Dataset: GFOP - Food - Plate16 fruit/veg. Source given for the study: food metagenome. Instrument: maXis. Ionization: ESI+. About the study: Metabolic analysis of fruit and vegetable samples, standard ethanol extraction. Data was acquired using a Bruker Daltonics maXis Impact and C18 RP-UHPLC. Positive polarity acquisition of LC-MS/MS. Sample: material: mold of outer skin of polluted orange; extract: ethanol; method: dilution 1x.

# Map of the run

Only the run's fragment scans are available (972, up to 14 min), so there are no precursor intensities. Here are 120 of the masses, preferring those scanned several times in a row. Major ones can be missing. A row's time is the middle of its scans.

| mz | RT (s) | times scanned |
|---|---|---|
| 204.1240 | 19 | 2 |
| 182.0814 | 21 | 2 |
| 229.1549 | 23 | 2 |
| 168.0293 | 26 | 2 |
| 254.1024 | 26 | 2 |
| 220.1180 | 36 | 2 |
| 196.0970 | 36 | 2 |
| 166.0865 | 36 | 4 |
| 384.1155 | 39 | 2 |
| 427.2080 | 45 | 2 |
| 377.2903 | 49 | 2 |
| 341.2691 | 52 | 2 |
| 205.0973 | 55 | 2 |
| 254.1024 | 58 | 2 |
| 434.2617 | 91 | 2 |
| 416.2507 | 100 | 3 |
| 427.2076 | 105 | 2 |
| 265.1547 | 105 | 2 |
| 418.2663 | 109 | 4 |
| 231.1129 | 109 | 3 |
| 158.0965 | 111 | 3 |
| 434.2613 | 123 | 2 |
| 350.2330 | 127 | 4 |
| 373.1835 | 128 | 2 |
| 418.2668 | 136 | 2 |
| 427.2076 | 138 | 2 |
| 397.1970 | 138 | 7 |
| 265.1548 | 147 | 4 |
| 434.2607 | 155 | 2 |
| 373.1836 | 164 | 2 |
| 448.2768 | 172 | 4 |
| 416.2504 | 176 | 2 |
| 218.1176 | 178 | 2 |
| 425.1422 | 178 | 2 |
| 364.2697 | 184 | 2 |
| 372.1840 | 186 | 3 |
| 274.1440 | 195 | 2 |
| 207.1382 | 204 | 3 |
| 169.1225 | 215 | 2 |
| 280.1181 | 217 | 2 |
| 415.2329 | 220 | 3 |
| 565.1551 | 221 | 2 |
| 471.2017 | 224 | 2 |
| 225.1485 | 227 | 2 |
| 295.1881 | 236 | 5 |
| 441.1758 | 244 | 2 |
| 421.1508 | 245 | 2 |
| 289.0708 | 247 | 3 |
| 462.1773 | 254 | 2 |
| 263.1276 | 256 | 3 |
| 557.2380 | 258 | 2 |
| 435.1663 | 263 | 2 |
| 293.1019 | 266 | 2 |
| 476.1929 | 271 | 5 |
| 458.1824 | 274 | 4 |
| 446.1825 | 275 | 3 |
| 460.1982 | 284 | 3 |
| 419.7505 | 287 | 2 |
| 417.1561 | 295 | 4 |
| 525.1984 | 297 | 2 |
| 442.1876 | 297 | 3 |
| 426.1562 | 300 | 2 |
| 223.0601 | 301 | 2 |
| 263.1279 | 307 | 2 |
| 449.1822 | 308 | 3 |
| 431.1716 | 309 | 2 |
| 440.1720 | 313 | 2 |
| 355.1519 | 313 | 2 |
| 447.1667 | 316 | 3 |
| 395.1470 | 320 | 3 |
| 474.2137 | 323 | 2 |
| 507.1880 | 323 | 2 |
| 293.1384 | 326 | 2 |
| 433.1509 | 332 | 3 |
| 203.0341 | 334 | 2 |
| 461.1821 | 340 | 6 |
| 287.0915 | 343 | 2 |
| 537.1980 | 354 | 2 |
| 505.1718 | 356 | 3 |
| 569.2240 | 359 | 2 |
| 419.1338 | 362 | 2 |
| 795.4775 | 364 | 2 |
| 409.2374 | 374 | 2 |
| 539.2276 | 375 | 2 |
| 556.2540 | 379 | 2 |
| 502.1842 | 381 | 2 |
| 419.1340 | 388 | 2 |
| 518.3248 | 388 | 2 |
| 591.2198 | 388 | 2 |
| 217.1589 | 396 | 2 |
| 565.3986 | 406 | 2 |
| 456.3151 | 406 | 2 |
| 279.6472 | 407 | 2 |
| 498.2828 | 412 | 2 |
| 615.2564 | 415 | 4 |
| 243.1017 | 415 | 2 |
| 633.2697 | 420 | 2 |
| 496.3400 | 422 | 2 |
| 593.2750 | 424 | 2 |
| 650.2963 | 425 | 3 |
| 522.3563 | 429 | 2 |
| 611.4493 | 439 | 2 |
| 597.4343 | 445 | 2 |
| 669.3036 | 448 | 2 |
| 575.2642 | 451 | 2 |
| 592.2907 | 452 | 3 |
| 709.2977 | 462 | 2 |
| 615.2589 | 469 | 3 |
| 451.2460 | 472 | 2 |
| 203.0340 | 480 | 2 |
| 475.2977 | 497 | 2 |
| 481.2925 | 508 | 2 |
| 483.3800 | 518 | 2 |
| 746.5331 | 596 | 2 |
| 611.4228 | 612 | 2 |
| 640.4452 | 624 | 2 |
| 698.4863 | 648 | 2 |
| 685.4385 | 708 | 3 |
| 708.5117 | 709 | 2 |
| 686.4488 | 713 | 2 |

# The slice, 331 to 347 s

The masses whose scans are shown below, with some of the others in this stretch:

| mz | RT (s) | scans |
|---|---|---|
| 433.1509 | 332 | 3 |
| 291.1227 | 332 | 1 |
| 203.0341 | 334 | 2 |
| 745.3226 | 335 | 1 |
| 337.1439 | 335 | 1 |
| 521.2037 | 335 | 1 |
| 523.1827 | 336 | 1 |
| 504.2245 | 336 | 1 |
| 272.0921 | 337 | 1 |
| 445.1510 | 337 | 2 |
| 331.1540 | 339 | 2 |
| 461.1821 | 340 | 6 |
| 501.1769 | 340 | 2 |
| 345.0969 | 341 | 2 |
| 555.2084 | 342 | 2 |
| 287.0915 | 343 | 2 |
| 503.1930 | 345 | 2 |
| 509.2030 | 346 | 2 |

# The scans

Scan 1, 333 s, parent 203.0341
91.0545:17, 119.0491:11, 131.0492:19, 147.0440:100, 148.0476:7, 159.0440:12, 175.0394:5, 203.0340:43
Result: The ion is C11H7O4+. Likely class: Coumarins and derivatives.
Peaks:
119.0491 C8H7O+
131.0492 C9H7O+
147.0440 C9H7O2+
159.0440 C10H7O2+
175.0394 C10H7O3+
203.0340 C11H7O4+ precursor

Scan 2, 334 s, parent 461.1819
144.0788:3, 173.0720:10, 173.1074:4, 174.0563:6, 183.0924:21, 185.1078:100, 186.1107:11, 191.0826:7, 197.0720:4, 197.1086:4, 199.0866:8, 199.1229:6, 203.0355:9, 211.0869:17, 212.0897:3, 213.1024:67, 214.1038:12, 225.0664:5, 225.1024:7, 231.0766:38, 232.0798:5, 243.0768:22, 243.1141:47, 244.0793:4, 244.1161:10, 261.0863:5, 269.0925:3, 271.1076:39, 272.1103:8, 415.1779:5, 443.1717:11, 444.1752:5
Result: C25H25N4O5+; most likely C25H24N4O5 as [M+H]+. No structure assigned.
Peaks:
183.0924 C12H11N2+
185.1078 C12H13N2+
199.0866 C12H11N2O+
199.1229 C13H15N2+
211.0869 C13H11N2O+
213.1024 C13H13N2O+
225.0664 C13H9N2O2+
225.1024 C14H13N2O+
231.0766 C12H11N2O3+
243.0768 C13H11N2O3+
261.0863 C13H13N2O4+
271.1076 C15H15N2O3+
415.1779 C24H23N4O3+
443.1717 C25H23N4O4+

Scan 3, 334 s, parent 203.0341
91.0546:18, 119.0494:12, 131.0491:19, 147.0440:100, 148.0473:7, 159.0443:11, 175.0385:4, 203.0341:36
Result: The ion is C11H7O4+. Likely class: Coumarins and derivatives.
Peaks:
119.0494 C8H7O+
131.0491 C9H7O+
147.0440 C9H7O2+
159.0443 C10H7O2+
175.0385 C10H7O3+
203.0341 C11H7O4+ precursor

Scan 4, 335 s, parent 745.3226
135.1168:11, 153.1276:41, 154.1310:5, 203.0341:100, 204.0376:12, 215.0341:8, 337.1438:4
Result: The ion is C42H49O12+. Likely class: Coumarins and derivatives.
Peaks:
135.1168 C10H15+
153.1276 C10H17O+
203.0341 C11H7O4+
215.0341 C12H7O4+

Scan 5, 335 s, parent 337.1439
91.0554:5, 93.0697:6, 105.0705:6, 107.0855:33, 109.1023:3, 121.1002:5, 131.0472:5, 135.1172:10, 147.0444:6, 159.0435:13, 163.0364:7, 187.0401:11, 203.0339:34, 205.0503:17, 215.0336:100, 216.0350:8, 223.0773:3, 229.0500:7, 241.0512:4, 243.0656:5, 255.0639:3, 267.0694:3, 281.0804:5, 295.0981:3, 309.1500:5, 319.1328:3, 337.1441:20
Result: The ion is C21H21O4+.
Peaks:
93.0697 C7H9+
105.0705 C8H9+
107.0855 C8H11+
121.1002 C9H13+
135.1172 C10H15+
147.0444 C9H7O2+
159.0435 C10H7O2+
203.0339 C11H7O4+
205.0503 C11H9O4+
215.0336 C12H7O4+
229.0500 C13H9O4+
243.0656 C14H11O4+
281.0804 C17H13O4+
337.1441 C21H21O4+ precursor

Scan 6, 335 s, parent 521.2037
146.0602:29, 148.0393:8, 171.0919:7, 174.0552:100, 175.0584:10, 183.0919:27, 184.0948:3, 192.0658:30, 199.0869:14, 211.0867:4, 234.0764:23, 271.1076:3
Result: Tentative composition C27H29N4O7+. This ion alone may not settle the call.
Peaks:
146.0602 C9H8NO+
148.0393 C8H6NO2+
171.0919 C11H11N2+
174.0552 C10H8NO2+
183.0919 C12H11N2+
192.0658 C10H10NO3+
199.0869 C12H11N2O+
211.0867 C13H11N2O+
234.0764 C12H12NO4+

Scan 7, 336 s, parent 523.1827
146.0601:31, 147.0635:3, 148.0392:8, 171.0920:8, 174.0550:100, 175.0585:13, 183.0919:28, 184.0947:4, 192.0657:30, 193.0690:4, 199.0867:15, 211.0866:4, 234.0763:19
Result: Fragments with one fitting formula: 171.0920 C11H11N2+. Formula candidates: C26H27N4O8+ 0.19.

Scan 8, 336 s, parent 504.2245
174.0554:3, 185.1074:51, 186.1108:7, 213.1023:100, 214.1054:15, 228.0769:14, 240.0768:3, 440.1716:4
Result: C27H30N5O5+; most likely C27H29N5O5 as [M+H]+. No structure assigned. Likely class: Diazanaphthalenes.
Ranked candidates for C27H29N5O5 [M+H]+:
Scequinadoline I, CC(C)C1(O)NC(=O)C(CC2(O)c3ccccc3N3C(=O)C(C)(C)NC32)n2c1nc1ccccc1c2=O (0.17)
COC1(C)N=C(O)C(CC2(OC)c3ccccc3N3C(=O)C(C)(C)NC32)n2c1nc1ccccc1c2=O (in silico) (0.03)
something else (0.80)
Peaks:
185.1074 C12H13N2+
213.1023 C13H13N2O+
228.0769 C12H10N3O2+

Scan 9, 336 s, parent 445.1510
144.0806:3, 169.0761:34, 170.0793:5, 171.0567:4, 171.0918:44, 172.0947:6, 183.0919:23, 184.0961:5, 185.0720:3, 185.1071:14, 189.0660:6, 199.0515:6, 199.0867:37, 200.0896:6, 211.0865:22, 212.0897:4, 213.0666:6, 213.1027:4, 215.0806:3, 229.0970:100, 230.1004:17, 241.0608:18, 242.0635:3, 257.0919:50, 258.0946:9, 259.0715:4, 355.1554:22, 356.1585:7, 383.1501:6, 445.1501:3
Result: C24H21N4O5+; most likely C24H20N4O5 as [M+H]+. No structure assigned.
Ranked candidates for C24H20N4O5 [M+H]+:
CC(=O)N1C(C)C(=O)N2c3ccccc3C3(CC(n4cnc5ccccc5c4=O)C(=O)O3)C21 (0.10)
CC(=O)c1nc2ccccc2c(=O)n1C1CC2(OC1=O)c1ccccc1N1C(=O)C(C)NC12 (in silico) (0.07)
something else (0.83)
Peaks:
169.0761 C11H9N2+
171.0918 C11H11N2+
183.0919 C12H11N2+
185.1071 C12H13N2+
189.0660 C10H9N2O2+
199.0867 C12H11N2O+
211.0865 C13H11N2O+
213.0666 C12H9N2O2+
213.1027 C13H13N2O+
229.0970 C13H13N2O2+
241.0608 C13H9N2O3+
257.0919 C14H13N2O3+
259.0715 C13H11N2O4+
355.1554 C22H19N4O+
383.1501 C23H19N4O2+
445.1501 C24H21N4O5+ precursor

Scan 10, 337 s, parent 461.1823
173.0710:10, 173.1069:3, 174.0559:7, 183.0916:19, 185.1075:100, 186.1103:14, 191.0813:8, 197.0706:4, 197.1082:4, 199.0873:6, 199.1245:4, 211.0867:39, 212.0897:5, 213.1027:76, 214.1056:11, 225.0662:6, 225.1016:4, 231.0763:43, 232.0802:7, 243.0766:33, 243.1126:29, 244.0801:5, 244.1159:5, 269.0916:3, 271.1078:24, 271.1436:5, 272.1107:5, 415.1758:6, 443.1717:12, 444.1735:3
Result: C25H25N4O5+; most likely C25H24N4O5 as [M+H]+. No structure assigned.
Peaks:
173.0710 C10H9N2O+
174.0559 C10H8NO2+
183.0916 C12H11N2+
185.1075 C12H13N2+
191.0813 C10H11N2O2+
197.0706 C12H9N2O+
199.0873 C12H11N2O+
211.0867 C13H11N2O+
213.1027 C13H13N2O+
225.0662 C13H9N2O2+
225.1016 C14H13N2O+
231.0763 C12H11N2O3+
243.0766 C13H11N2O3+
243.1126 C14H15N2O2+
271.1078 C15H15N2O3+
271.1436 C16H19N2O2+
415.1758 C24H23N4O3+
443.1717 C25H23N4O4+

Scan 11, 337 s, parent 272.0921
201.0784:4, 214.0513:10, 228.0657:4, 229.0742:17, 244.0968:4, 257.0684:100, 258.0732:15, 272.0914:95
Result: C15H14NO4+; most likely C15H13NO4 as [M+H]+. No structure assigned.
Peaks:
228.0657 C13H10NO3+
229.0742 C13H11NO3+•
257.0684 C14H11NO4+•
272.0914 C15H14NO4+ precursor

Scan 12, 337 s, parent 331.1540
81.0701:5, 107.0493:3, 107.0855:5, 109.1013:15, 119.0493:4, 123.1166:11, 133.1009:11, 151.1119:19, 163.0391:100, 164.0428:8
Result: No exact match. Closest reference: 7-[(E)-3-methyl-4-(4-methyl-5-oxo-2H-furan-2-yl)but-2-enoxy]chromen-2-one, CC(=CCOc1ccc2ccc(=O)oc2c1)CC1C=C(C)C(=O)O1 ([M+H]+ 327.1227), shifted by +4.0313 (+H4). Ion C19H23O5+, neutral C19H22O5. Probably four more hydrogens; the site is not known. The formula is firmer than the structure.
Peaks:
81.0701 C6H9+
107.0493 C7H7O+
107.0855 C8H11+
109.1013 C8H13+
119.0493 C8H7O+
123.1166 C9H15+
133.1009 C10H13+
151.1119 C10H15O+
163.0391 C9H7O3+

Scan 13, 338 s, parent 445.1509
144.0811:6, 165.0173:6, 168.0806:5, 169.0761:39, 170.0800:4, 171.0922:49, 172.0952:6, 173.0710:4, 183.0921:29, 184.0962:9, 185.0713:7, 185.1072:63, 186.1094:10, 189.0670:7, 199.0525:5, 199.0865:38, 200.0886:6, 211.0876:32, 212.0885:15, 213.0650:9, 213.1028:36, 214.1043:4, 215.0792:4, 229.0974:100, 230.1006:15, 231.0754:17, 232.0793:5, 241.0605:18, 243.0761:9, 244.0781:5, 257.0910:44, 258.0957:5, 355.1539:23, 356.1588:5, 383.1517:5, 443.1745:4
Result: C24H21N4O5+; most likely C24H20N4O5 as [M+H]+. No structure assigned.
Ranked candidates for C24H20N4O5 [M+H]+:
CC(=O)N1C(C)C(=O)N2c3ccccc3C3(CC(n4cnc5ccccc5c4=O)C(=O)O3)C21 (0.10)
CC(=O)c1nc2ccccc2c(=O)n1C1CC2(OC1=O)c1ccccc1N1C(=O)C(C)NC12 (in silico) (0.07)
something else (0.83)
Peaks:
144.0811 C10H10N+
168.0806 C12H10N+
169.0761 C11H9N2+
171.0922 C11H11N2+
173.0710 C10H9N2O+
183.0921 C12H11N2+
185.0713 C11H9N2O+
185.1072 C12H13N2+
199.0865 C12H11N2O+
213.0650 C12H9N2O2+
213.1028 C13H13N2O+
229.0974 C13H13N2O2+
241.0605 C13H9N2O3+
243.0761 C13H11N2O3+

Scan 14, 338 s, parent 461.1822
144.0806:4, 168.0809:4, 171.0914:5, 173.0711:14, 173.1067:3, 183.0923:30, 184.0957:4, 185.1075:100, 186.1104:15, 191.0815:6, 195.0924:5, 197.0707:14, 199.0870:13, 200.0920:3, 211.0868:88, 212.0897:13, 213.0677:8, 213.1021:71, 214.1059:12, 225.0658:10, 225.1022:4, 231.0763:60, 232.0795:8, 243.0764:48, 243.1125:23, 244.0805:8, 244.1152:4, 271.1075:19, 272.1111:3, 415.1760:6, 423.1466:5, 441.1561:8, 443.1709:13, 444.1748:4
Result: C25H25N4O5+; most likely C25H24N4O5 as [M+H]+. No structure assigned.
Peaks:
144.0806 C10H10N+
171.0914 C11H11N2+
173.0711 C10H9N2O+
183.0923 C12H11N2+
185.1075 C12H13N2+
191.0815 C10H11N2O2+
195.0924 C13H11N2+
197.0707 C12H9N2O+
199.0870 C12H11N2O+
211.0868 C13H11N2O+
213.1021 C13H13N2O+
225.0658 C13H9N2O2+
231.0763 C12H11N2O3+
243.0764 C13H11N2O3+
243.1125 C14H15N2O2+
271.1075 C15H15N2O3+
415.1760 C24H23N4O3+
443.1709 C25H23N4O4+

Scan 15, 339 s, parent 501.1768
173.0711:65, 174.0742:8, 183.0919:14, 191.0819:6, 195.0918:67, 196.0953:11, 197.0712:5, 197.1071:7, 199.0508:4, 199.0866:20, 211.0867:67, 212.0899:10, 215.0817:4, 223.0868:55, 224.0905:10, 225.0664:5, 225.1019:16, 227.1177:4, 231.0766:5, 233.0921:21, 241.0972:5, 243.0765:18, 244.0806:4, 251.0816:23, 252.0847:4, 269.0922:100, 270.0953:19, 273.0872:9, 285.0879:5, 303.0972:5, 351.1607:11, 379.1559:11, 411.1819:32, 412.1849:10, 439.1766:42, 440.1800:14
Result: Likely calcium adduct ion: CaC17H36N3O9Cl+.

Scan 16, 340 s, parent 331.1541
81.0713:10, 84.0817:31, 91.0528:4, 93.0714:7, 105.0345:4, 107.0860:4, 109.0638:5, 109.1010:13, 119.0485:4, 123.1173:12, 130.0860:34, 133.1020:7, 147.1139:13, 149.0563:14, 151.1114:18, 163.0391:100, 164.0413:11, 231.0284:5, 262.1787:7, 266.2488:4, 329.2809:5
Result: Fragments with one fitting formula: 151.1114 C10H15O+, 130.0860 C6H12NO2+, 123.1173 C9H15+, 109.1010 C8H13+.

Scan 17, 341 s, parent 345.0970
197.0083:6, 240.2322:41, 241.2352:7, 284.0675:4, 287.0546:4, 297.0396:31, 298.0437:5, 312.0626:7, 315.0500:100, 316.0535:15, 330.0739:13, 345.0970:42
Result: Tentatively Xanthomicrol, COc1c(OC)c(O)c2c(=O)cc(-c3ccc(O)cc3)oc2c1OC (C18H16O7, [M+H]+). Likely class: Flavonoids.
Ranked candidates for C18H16O7 [M+H]+:
Xanthomicrol, COc1c(OC)c(O)c2c(=O)cc(-c3ccc(O)cc3)oc2c1OC (0.61)
6-hydroxy-2-(4-hydroxyphenyl)-5,7,8-trimethoxychromen-4-one, COc1c(O)c(OC)c2c(=O)cc(-c3ccc(O)cc3)oc2c1OC (0.04)
COc1c(O)c(OC)c2oc(-c3ccc(O)cc3)cc(=O)c2c1OC (0.03)
something else (0.32)
Peaks:
197.0083 C8H5O6+
297.0396 C16H9O6+
315.0500 C16H11O7+
330.0739 C17H14O7+•
345.0970 C18H17O7+ precursor

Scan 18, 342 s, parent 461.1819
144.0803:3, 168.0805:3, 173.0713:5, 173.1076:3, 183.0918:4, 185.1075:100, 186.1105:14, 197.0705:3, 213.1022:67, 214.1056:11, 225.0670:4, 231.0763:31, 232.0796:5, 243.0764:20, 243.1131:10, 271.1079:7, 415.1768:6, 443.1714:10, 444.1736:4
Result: C25H25N4O5+; most likely C25H24N4O5 as [M+H]+. No structure assigned.
Peaks:
173.0713 C10H9N2O+
183.0918 C12H11N2+
185.1075 C12H13N2+
213.1022 C13H13N2O+
231.0763 C12H11N2O3+
243.0764 C13H11N2O3+
243.1131 C14H15N2O2+
271.1079 C15H15N2O3+
415.1768 C24H23N4O3+
443.1714 C25H23N4O4+

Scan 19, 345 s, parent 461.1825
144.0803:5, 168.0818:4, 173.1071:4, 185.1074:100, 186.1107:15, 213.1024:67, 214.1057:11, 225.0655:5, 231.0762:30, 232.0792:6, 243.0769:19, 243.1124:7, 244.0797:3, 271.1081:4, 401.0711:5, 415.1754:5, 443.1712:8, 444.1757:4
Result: C25H25N4O5+; most likely C25H24N4O5 as [M+H]+. No structure assigned.
Peaks:
144.0803 C10H10N+
168.0818 C12H10N+
185.1074 C12H13N2+
213.1024 C13H13N2O+
225.0655 C13H9N2O2+
231.0762 C12H11N2O3+
243.0769 C13H11N2O3+
243.1124 C14H15N2O2+
415.1754 C24H23N4O3+
443.1712 C25H23N4O4+

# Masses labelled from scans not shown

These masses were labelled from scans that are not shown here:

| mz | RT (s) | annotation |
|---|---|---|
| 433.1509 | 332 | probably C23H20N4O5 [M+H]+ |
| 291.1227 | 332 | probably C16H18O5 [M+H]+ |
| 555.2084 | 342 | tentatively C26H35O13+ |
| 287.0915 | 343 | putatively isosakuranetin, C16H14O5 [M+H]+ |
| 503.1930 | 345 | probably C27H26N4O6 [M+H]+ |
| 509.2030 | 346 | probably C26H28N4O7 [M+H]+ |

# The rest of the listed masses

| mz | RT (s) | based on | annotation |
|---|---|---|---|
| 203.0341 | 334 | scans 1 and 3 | C11H7O4+ |
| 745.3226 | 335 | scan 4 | C42H49O12+ |
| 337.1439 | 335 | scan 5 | C21H21O4+ |
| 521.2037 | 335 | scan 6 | tentatively C27H29N4O7+ |
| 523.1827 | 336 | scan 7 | unknown |
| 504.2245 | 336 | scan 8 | probably C27H29N5O5 [M+H]+ |
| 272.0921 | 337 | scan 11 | probably C15H13NO4 [M+H]+ |
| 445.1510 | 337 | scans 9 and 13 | probably C24H20N4O5 [M+H]+ |
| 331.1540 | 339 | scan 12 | probably C19H22O5 [M+H]+ |
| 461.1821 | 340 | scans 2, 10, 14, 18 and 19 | probably C25H24N4O5 [M+H]+ |
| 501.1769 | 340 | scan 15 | probably a calcium adduct ion |
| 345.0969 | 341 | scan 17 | tentatively Xanthomicrol, C18H16O7 [M+H]+ |